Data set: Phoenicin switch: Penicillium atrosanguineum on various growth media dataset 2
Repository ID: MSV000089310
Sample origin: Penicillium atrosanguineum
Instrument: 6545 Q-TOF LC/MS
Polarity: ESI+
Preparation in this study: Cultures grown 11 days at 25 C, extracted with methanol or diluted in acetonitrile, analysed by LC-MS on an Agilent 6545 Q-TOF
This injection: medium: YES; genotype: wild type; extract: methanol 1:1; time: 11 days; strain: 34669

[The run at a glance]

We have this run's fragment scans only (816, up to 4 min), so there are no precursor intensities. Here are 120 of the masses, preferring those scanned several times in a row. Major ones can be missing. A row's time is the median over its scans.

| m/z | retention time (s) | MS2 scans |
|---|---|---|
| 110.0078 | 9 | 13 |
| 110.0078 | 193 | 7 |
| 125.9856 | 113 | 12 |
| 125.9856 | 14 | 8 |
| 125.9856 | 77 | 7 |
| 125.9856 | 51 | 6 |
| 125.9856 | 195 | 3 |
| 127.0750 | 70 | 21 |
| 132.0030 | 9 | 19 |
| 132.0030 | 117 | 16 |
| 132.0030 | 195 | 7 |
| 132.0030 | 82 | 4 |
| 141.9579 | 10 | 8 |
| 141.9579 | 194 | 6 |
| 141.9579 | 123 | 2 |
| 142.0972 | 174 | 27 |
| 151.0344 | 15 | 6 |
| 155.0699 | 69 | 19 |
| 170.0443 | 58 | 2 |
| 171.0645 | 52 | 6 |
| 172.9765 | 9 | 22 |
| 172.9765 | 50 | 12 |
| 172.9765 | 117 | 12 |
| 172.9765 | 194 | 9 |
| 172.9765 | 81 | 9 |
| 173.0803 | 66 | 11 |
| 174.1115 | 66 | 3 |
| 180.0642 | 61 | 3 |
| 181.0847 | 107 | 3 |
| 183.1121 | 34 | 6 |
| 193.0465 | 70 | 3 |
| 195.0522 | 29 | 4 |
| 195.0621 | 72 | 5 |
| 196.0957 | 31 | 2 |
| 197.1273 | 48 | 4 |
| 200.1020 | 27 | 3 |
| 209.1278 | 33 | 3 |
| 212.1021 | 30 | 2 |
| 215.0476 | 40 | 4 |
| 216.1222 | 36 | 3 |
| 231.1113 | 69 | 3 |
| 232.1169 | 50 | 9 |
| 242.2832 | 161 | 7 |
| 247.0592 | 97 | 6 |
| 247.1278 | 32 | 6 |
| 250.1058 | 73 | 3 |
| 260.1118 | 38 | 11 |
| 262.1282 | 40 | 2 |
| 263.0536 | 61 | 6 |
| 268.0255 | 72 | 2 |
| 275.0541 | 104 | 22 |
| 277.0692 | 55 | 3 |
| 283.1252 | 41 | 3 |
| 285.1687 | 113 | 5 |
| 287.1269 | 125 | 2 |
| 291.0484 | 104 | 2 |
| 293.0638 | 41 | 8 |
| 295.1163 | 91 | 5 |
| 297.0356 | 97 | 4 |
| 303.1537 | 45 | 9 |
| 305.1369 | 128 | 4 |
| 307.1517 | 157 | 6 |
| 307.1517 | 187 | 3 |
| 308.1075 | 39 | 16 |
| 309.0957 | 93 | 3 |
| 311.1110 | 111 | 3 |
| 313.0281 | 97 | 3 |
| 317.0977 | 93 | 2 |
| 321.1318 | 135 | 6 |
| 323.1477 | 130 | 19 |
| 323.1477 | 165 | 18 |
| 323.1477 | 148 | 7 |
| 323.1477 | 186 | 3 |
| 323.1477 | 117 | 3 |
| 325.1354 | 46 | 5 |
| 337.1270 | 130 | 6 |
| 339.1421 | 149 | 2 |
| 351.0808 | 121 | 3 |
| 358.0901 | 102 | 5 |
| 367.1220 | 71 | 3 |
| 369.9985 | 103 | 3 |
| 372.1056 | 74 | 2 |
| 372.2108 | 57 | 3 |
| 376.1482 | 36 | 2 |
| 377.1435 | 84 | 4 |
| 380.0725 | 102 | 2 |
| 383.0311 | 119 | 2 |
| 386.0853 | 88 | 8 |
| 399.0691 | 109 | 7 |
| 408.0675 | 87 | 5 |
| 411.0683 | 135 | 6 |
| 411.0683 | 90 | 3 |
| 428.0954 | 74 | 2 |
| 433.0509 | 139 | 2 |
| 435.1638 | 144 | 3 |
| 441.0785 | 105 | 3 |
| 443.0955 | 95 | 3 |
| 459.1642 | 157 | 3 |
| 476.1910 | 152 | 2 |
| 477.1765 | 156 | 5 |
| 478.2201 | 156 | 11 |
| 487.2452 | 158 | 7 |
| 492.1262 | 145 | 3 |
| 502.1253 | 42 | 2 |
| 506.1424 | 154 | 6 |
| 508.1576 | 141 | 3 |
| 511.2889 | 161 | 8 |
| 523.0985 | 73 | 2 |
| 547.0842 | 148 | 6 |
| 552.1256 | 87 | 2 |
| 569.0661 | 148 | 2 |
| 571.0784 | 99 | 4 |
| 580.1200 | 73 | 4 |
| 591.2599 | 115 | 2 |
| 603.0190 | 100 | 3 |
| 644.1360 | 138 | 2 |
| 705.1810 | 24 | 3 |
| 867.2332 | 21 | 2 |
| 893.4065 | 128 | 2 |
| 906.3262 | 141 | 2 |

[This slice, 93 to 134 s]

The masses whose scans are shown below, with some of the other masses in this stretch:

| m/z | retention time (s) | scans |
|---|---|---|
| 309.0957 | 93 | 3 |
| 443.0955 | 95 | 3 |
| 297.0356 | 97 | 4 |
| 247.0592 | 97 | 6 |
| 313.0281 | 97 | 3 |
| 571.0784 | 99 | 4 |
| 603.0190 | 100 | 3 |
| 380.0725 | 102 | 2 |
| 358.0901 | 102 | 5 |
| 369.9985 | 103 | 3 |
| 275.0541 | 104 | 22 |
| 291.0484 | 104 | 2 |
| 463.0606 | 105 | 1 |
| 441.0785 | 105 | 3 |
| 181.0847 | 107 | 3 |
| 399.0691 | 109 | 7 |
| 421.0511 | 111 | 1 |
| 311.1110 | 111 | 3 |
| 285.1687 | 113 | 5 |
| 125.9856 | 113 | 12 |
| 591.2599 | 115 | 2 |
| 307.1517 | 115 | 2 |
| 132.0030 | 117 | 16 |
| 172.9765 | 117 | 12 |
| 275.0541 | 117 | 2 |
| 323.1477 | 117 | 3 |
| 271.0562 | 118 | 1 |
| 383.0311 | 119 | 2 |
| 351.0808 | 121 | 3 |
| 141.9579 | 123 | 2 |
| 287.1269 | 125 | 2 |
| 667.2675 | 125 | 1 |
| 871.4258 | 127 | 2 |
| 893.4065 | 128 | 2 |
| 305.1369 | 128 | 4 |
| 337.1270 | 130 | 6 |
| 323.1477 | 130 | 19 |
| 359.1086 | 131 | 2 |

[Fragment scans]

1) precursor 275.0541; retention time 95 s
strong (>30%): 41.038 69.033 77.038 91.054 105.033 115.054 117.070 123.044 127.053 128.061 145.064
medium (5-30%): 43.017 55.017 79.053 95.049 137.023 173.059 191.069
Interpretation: Tentative composition C14H11O6+. (p = 0.74).
Fragment ions: 191.069: C11H11O3+ (loss of C3O3); 173.059: C11H9O2+; 145.064: C10H9O+; 137.023: C7H5O3+; 127.053: C10H7+; 123.044: C7H7O2+; 115.054: C9H7+; 105.033: C7H5O+; 95.049: C6H7O+; 91.054: C7H7+; 79.053: C6H7+; 77.038: C6H5+; 69.033: C4H5O+; 55.017: C3H3O+; 43.017: C2H3O+; 41.038: C3H5+

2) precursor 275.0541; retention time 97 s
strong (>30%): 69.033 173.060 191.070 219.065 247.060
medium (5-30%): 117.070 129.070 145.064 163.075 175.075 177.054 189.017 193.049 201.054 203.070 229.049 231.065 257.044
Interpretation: Reads as metal adduct ion. (p = 0.63)

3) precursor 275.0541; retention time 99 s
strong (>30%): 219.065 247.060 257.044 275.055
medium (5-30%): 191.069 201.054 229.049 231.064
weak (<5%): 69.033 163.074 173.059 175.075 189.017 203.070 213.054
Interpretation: Ion C14H11O6+, likely [M+H]+ of C14H10O6; structure open. (p = 0.71).
Fragment ions: 275.055: C14H11O6+ precursor; 257.044: C14H9O5+ (loss of H2O); 247.060: C13H11O5+ (loss of CO); 231.064: C13H11O4+ (loss of CO2); 229.049: C13H9O4+ (loss of CH2O2); 219.065: C12H11O4+ (loss of C2O2); 213.054: C13H9O3+ (loss of CH2O3); 203.070: C12H11O3+ (loss of C2O3); 201.054: C12H9O3+ (loss of C2H2O3); 191.069: C11H11O3+ (loss of C3O3); 175.075: C11H11O2+ (loss of C3O4); 173.059: C11H9O2+; 69.033: C4H5O+
Chance of each structure for C14H10O6 [M+H]+: 3,4,8,9-tetrahydroxy-1-methylbenzo[c]chromen-6-one, Cc1cc(O)c(O)c2oc(=O)c3cc(O)c(O)cc3c12 (0.06); 3,4,9,10-tetrahydroxy-8-methylbenzo[c]chromen-6-one, Cc1cc2c(=O)oc3c(O)c(O)ccc3c2c(O)c1O (0.04); 1,2,3-trihydroxy-6-methoxyxanthen-9-one, COc1ccc2c(=O)c3c(O)c(O)c(O)cc3oc2c1 (0.04); none of these (0.86)

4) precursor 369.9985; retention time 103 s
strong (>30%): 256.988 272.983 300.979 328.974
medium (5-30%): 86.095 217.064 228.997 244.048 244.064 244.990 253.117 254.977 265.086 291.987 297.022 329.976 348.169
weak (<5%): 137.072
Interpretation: Reads as metal adduct ion. (p = 0.51)

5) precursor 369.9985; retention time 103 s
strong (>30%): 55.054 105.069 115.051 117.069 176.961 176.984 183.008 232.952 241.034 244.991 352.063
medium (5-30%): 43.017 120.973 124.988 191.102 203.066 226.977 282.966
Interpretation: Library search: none. No confident formula. Fragments with one fitting formula: 55.054 C4H7+, 43.017 C2H3O+.

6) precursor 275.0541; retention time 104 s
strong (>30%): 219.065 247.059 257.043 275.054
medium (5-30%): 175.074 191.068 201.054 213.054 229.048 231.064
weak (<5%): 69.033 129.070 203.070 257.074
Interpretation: Tentative composition C14H11O6+. (p = 0.80).
Fragment ions: 275.054: C14H11O6+ precursor; 257.043: C14H9O5+ (loss of H2O); 247.059: C13H11O5+ (loss of CO); 231.064: C13H11O4+ (loss of CO2); 229.048: C13H9O4+ (loss of CH2O2); 219.065: C12H11O4+ (loss of C2O2); 213.054: C13H9O3+ (loss of CH2O3); 203.070: C12H11O3+ (loss of C2O3); 201.054: C12H9O3+ (loss of C2H2O3); 191.068: C11H11O3+ (loss of C3O3); 175.074: C11H11O2+ (loss of C3O4); 129.070: C10H9+; 69.033: C4H5O+

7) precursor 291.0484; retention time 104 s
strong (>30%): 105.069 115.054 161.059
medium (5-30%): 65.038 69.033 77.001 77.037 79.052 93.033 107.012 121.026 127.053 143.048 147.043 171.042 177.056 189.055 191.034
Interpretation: Tentative composition C14H11O7+. (p = 0.60).
Fragment ions: 191.034: C10H7O4+; 189.055: C11H9O3+; 177.056: C10H9O3+; 171.042: C11H7O2+; 161.059: C10H9O2+; 147.043: C9H7O2+; 143.048: C10H7O+; 127.053: C10H7+; 115.054: C9H7+; 93.033: C6H5O+; 79.052: C6H7+; 77.037: C6H5+; 69.033: C4H5O+; 65.038: C5H5+

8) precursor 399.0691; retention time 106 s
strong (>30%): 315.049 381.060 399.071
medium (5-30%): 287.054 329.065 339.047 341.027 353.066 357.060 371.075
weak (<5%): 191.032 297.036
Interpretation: Ion C20H15O9+, likely [M+H]+ of C20H14O9; structure open. (p = 0.96).
Fragment ions: 399.071: C20H15O9+ precursor; 381.060: C20H13O8+ (loss of H2O); 371.075: C19H15O8+ (loss of CO); 357.060: C18H13O8+ (loss of C2H2O); 353.066: C19H13O7+ (loss of CH2O2); 341.027: C17H9O8+ (loss of C3H6O); 339.047: C18H11O7+ (loss of C2H4O2); 329.065: C17H13O7+ (loss of C3H2O2); 315.049: C16H11O7+ (loss of C4H4O2); 287.054: C15H11O6+

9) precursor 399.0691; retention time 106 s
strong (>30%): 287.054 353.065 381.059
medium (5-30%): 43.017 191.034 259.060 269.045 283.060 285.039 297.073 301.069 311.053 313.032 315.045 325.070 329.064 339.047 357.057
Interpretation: Ion C20H15O9+, likely [M+H]+ of C20H14O9; structure open. (p = 0.98).
Fragment ions: 381.059: C20H13O8+ (loss of H2O); 357.057: C18H13O8+ (loss of C2H2O); 353.065: C19H13O7+ (loss of CH2O2); 339.047: C18H11O7+ (loss of C2H4O2); 329.064: C17H13O7+ (loss of C3H2O2); 325.070: C18H13O6+ (loss of C2H2O3); 315.045: C16H11O7+ (loss of C4H4O2); 313.032: C16H9O7+ (loss of C4H6O2); 311.053: C17H11O6+ (loss of C3H4O3); 301.069: C16H13O6+ (loss of C4H2O3); 297.073: C17H13O5+; 287.054: C15H11O6+; 285.039: C15H9O6+; 283.060: C16H11O5+; 269.045: C15H9O5+; 259.060: C14H11O5+; 191.034: C10H7O4+; 43.017: C2H3O+

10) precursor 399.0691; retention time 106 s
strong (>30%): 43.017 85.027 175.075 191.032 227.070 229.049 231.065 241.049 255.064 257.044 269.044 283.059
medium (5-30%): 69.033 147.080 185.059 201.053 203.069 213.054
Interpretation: Ion C20H15O9+, likely [M+H]+ of C20H14O9; structure open. (p = 0.90).
Fragment ions: 283.059: C16H11O5+; 269.044: C15H9O5+; 257.044: C14H9O5+; 255.064: C15H11O4+; 241.049: C14H9O4+; 231.065: C13H11O4+; 229.049: C13H9O4+; 227.070: C14H11O3+; 213.054: C13H9O3+; 203.069: C12H11O3+; 201.053: C12H9O3+; 191.032: C10H7O4+; 185.059: C12H9O2+; 85.027: C4H5O2+; 69.033: C4H5O+; 43.017: C2H3O+

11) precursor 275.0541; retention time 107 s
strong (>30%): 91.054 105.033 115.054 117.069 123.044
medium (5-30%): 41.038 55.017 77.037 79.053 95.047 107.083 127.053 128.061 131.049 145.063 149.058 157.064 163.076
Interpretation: Formula only (level 4): ion C14H11O6+; adduct uncertain.
Fragment ions: 157.064: C11H9O+; 145.063: C10H9O+; 131.049: C9H7O+; 127.053: C10H7+; 123.044: C7H7O2+; 115.054: C9H7+; 105.033: C7H5O+; 91.054: C7H7+; 79.053: C6H7+; 77.037: C6H5+; 55.017: C3H3O+; 41.038: C3H5+

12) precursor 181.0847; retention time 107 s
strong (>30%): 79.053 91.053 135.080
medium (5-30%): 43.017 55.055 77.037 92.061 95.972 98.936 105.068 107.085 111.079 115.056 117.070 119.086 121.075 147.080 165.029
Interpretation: Ion C10H13O3+, likely [M+H]+ of C10H12O3; structure open. (p = 0.82).
Fragment ions: 135.080: C9H11O+ (loss of CH2O2); 119.086: C9H11+ (loss of CH2O3); 117.070: C9H9+ (loss of CH2O2 + H2O); 115.056: C9H7+; 111.079: C7H11O+ (loss of C3H2O2); 107.085: C8H11+ (loss of C2H2O3); 105.068: C8H9+ (loss of C2H4O3); 91.053: C7H7+ (loss of C3H6O3); 79.053: C6H7+; 77.037: C6H5+; 55.055: C4H7+; 43.017: C2H3O+

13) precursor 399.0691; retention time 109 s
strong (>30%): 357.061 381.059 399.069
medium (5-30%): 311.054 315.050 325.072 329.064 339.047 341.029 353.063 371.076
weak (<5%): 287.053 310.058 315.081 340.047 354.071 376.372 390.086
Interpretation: Ion C20H15O9+, likely [M+H]+ of C20H14O9; structure open. (p = 0.94).
Fragment ions: 399.069: C20H15O9+ precursor; 381.059: C20H13O8+ (loss of H2O); 371.076: C19H15O8+ (loss of CO); 357.061: C18H13O8+ (loss of C2H2O); 353.063: C19H13O7+ (loss of CH2O2); 341.029: C17H9O8+ (loss of C3H6O); 339.047: C18H11O7+ (loss of C2H4O2); 329.064: C17H13O7+ (loss of C3H2O2); 325.072: C18H13O6+ (loss of C2H2O3); 315.050: C16H11O7+ (loss of C4H4O2); 311.054: C17H11O6+ (loss of C3H4O3); 287.053: C15H11O6+

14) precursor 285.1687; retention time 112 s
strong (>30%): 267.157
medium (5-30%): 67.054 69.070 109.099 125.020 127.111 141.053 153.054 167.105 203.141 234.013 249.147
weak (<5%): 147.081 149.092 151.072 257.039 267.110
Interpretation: Ion C15H25O5+, likely [M+H]+ of C15H24O5; structure open. (p = 0.97).
Fragment ions: 267.157: C15H23O4+ (loss of H2O); 249.147: C15H21O3+ (loss of 2 H2O); 203.141: C14H19O+; 167.105: C10H15O2+; 153.054: C8H9O3+; 147.081: C10H11O+; 141.053: C7H9O3+; 127.111: C8H15O+; 109.099: C8H13+; 69.070: C5H9+; 67.054: C5H7+
Chance of each structure for C15H24O5 [M+H]+: 6-(2,9-dihydroxynonyl)-4-hydroxy-3-methyl-2H-pyran-2-one, Cc1c(O)cc(CC(O)CCCCCCCO)oc1=O (0.23); none of these (0.77)

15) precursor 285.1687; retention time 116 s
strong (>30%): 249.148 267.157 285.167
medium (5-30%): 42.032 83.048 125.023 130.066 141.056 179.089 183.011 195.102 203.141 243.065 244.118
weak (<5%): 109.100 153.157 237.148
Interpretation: Ion C15H25O5+, likely [M+H]+ of C15H24O5; structure open. (p = 0.94).
Fragment ions: 285.167: C15H25O5+ precursor; 267.157: C15H23O4+ (loss of H2O); 249.148: C15H21O3+ (loss of 2 H2O); 237.148: C14H21O3+ (loss of CH4O2); 203.141: C14H19O+; 195.102: C11H15O3+ (loss of C4H10O2); 179.089: C7H15O5+; 141.056: C7H9O3+; 125.023: C6H5O3+; 83.048: C5H7O+
Chance of each structure for C15H24O5 [M+H]+: 6-(2,9-dihydroxynonyl)-4-hydroxy-3-methyl-2H-pyran-2-one, Cc1c(O)cc(CC(O)CCCCCCCO)oc1=O (0.23); none of these (0.77)

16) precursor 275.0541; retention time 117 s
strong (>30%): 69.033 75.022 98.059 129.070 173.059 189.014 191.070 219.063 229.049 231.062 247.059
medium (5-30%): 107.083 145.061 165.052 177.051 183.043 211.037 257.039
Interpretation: Composition C14H11O6+; not identified further. (p = 0.91).
Fragment ions: 247.059: C13H11O5+ (loss of CO); 231.062: C13H11O4+ (loss of CO2); 229.049: C13H9O4+ (loss of CH2O2); 219.063: C12H11O4+ (loss of C2O2); 211.037: C13H7O3+ (loss of CH2O2 + H2O); 191.070: C11H11O3+ (loss of C3O3); 183.043: C12H7O2+ (loss of C2H4O4); 173.059: C11H9O2+; 129.070: C10H9+; 69.033: C4H5O+
Chance of each structure for C14H10O6 [M+H]+: 3,4,8,9-tetrahydroxy-1-methylbenzo[c]chromen-6-one, Cc1cc(O)c(O)c2oc(=O)c3cc(O)c(O)cc3c12 (0.20); none of these (0.80)

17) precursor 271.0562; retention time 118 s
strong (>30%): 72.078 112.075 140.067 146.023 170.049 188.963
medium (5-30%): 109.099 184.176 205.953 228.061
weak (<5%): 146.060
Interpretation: Composition C13H12NaO5+; not identified further. Another ion of the same compound would help confirm this. Some main peaks are unassigned, so the spectrum may be mixed.

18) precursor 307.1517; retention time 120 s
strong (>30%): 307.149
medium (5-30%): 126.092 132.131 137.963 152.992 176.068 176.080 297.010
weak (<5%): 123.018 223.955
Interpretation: Comes out with scan 14, and together they fit one molecule, C15H24O5, as [M+H]+ there and [M+Na]+ here. So this ion is probably C15H24NaO5+.

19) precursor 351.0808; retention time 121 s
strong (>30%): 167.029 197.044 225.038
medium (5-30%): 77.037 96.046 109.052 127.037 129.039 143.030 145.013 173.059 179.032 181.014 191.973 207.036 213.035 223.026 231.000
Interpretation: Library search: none. Ranked ion formulas (unconfirmed): C15H15N2O8+ 0.60. The first would be C15H14N2O8 as [M+H]+. Assuming C15H15N2O8+: fragments: 225.038 C10H9O6+, 213.035 C4H9N2O8+, 197.044 C9H9O5+, 181.014 C8H5O5+, 179.032 C9H7O4+, 173.059 C11H9O2+, 167.029 C3H7N2O6+, 145.013 C5H5O5+, 127.037 C6H7O3+, 96.046 C5H6NO+, 77.037 C6H5+.

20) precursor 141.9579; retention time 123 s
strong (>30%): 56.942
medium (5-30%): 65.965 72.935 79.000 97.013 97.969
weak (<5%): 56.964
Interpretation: Reads as inorganic or metal-containing ion. (p = 0.80)

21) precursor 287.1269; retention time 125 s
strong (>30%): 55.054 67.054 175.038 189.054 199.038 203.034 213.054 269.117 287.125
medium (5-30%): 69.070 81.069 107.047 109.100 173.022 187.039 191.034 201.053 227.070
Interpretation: Composition C17H19O4+; not identified further. (p = 0.99).
Fragment ions: 287.125: C17H19O4+ precursor; 269.117: C17H17O3+ (loss of H2O); 227.070: C14H11O3+ (loss of C3H8O); 213.054: C13H9O3+ (loss of C4H10O); 203.034: C11H7O4+ (loss of C6H12); 201.053: C12H9O3+ (loss of C5H10O); 199.038: C12H7O3+ (loss of C5H12O); 191.034: C10H7O4+ (loss of C7H12); 189.054: C11H9O3+ (loss of C6H10O); 187.039: C11H7O3+; 175.038: C10H7O3+; 109.100: C8H13+; 107.047: C7H7O+; 81.069: C6H9+; 69.070: C5H9+; 67.054: C5H7+; 55.054: C4H7+

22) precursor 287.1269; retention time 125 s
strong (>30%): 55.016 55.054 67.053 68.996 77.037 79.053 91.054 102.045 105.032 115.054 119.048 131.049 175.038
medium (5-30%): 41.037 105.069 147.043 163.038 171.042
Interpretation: Composition C17H19O4+; not identified further. A better scan would help confirm this. (p = 0.94).
Fragment ions: 175.038: C10H7O3+; 171.042: C11H7O2+; 163.038: C9H7O3+; 147.043: C9H7O2+; 131.049: C9H7O+; 119.048: C8H7O+; 115.054: C9H7+; 105.069: C8H9+; 105.032: C7H5O+; 91.054: C7H7+; 79.053: C6H7+; 77.037: C6H5+; 68.996: C3HO2+; 67.053: C5H7+; 55.054: C4H7+; 55.016: C3H3O+; 41.037: C3H5+

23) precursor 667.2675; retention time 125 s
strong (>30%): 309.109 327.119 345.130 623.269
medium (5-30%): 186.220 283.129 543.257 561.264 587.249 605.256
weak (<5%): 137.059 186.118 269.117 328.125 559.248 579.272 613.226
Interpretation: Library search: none. No confident formula.

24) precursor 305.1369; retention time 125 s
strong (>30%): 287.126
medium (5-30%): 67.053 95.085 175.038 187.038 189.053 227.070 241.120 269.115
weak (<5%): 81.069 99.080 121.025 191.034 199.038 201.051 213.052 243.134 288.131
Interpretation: Tentative composition C17H21O5+. Another ion of the same compound would help confirm this. (p = 0.84).
Fragment ions: 287.126: C17H19O4+ (loss of H2O); 269.115: C17H17O3+ (loss of 2 H2O); 241.120: C16H17O2+ (loss of CH2O2 + H2O); 227.070: C14H11O3+; 189.053: C11H9O3+; 187.038: C11H7O3+; 175.038: C10H7O3+; 95.085: C7H11+; 67.053: C5H7+

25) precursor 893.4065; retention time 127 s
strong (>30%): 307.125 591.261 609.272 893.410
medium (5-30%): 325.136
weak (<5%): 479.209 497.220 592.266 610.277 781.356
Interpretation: Ion C39H62N6NaO16+, likely [M+Na]+ of C39H62N6O16; structure open. (p = 0.93).
Chance of each structure for C39H62N6O16 [M+Na]+: CC(=O)NC(CCCN(O)C(=O)C=C(C)CCOC(=O)C(CCCN(O)C(=O)C=C(C)CCOC(=O)C(CCCN(O)C(=O)C=C(C)CCO)NC(C)=O)NC(C)=O)C(=O)O (in silico) (0.22); none of these (0.78)

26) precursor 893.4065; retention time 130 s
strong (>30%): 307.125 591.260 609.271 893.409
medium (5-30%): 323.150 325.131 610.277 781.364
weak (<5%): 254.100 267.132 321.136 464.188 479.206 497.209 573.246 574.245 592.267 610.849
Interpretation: Ion C39H62N6NaO16+, likely [M+Na]+ of C39H62N6O16; structure open. (p = 0.90).
Chance of each structure for C39H62N6O16 [M+Na]+: CC(=O)NC(CCCN(O)C(=O)C=C(C)CCOC(=O)C(CCCN(O)C(=O)C=C(C)CCOC(=O)C(CCCN(O)C(=O)C=C(C)CCO)NC(C)=O)NC(C)=O)C(=O)O (in silico) (0.22); none of these (0.78)

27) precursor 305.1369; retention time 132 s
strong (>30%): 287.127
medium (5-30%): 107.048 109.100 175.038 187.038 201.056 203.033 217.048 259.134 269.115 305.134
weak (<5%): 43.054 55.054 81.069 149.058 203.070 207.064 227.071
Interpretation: Tentative composition C17H21O5+. Another ion of the same compound would help confirm this. (p = 0.71).
Fragment ions: 305.134: C17H21O5+ precursor; 287.127: C17H19O4+ (loss of H2O); 269.115: C17H17O3+ (loss of 2 H2O); 259.134: C16H19O3+ (loss of CH2O2); 217.048: C12H9O4+ (loss of C5H12O); 203.070: C12H11O3+; 203.033: C11H7O4+; 201.056: C12H9O3+; 187.038: C11H7O3+; 175.038: C10H7O3+; 149.058: C9H9O2+; 109.100: C8H13+; 107.048: C7H7O+

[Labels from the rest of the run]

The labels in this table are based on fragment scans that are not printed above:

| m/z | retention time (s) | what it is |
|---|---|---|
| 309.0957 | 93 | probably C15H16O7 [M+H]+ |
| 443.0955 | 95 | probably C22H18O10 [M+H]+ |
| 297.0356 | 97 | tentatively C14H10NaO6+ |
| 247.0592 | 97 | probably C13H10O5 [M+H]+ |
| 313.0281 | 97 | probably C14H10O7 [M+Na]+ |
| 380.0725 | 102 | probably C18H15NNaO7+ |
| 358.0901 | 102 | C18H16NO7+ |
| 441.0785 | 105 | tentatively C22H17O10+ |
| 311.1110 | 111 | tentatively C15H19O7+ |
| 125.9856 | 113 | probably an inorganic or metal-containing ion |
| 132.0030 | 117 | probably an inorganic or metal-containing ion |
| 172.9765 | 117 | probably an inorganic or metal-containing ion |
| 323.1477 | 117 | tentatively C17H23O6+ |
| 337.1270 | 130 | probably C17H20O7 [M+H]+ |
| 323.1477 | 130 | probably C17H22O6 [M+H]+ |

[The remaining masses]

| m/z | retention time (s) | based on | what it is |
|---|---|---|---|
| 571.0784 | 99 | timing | probably [2M+Na]+ of the molecule that gives 275.0541 (C14H10O6) |
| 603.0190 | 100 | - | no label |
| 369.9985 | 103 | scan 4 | probably a metal adduct ion |
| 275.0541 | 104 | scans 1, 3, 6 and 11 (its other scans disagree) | probably C14H10O6 [M+H]+ |
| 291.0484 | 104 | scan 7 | tentatively C14H11O7+ |
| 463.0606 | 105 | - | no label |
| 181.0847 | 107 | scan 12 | probably C10H12O3 [M+H]+ |
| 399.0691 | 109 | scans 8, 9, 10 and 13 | probably C20H14O9 [M+H]+ |
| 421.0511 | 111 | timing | probably [M+Na]+ of the molecule that gives 399.0691 (C20H14O9) |
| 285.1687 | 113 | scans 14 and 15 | probably C15H24O5 [M+H]+ |
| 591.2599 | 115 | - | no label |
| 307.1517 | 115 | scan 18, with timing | probably [M+Na]+ of the molecule that gives 285.1687 (C15H24O5) |
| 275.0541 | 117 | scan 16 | C14H11O6+ |
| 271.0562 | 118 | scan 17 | probably C13H12NaO5+ (the spectrum may be mixed) |
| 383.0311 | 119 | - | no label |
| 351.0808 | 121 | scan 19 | no label |
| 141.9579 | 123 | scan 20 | probably an inorganic or metal-containing ion |
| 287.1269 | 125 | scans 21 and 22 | C17H19O4+ |
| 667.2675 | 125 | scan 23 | no label |
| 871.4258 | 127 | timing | probably [M+H]+ of the molecule that gives 893.4065 (C39H62N6O16) |
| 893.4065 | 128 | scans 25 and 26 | probably C39H62N6O16 [M+Na]+ |
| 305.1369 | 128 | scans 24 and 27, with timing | probably [M+H-H2O]+ of the molecule that gives 323.1477 (C17H22O6) |
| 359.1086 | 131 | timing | probably [M+Na]+ of the molecule that gives 337.1270 (C17H20O7) |

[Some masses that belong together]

- At 104 s, 2 masses probably come from one molecule, C14H10O6: 275.0541 [M+H]+ and 571.0784 [2M+Na]+.
- At 109 s, 2 masses probably come from one molecule, C20H14O9: 399.0691 [M+H]+ and 421.0511 [M+Na]+.
- At 113 s, 2 masses probably come from one molecule, C15H24O5: 285.1687 [M+H]+ and 307.1517 [M+Na]+.
- At 128 s, 2 masses probably come from one molecule, C39H62N6O16: 893.4065 [M+Na]+ and 871.4258 [M+H]+.
- At 130 s, 2 masses probably come from one molecule, C17H20O7: 337.1270 [M+H]+ and 359.1086 [M+Na]+.
- At 130 s, 2 masses probably come from one molecule, C17H22O6: 323.1477 [M+H]+ and 305.1369 [M+H-H2O]+.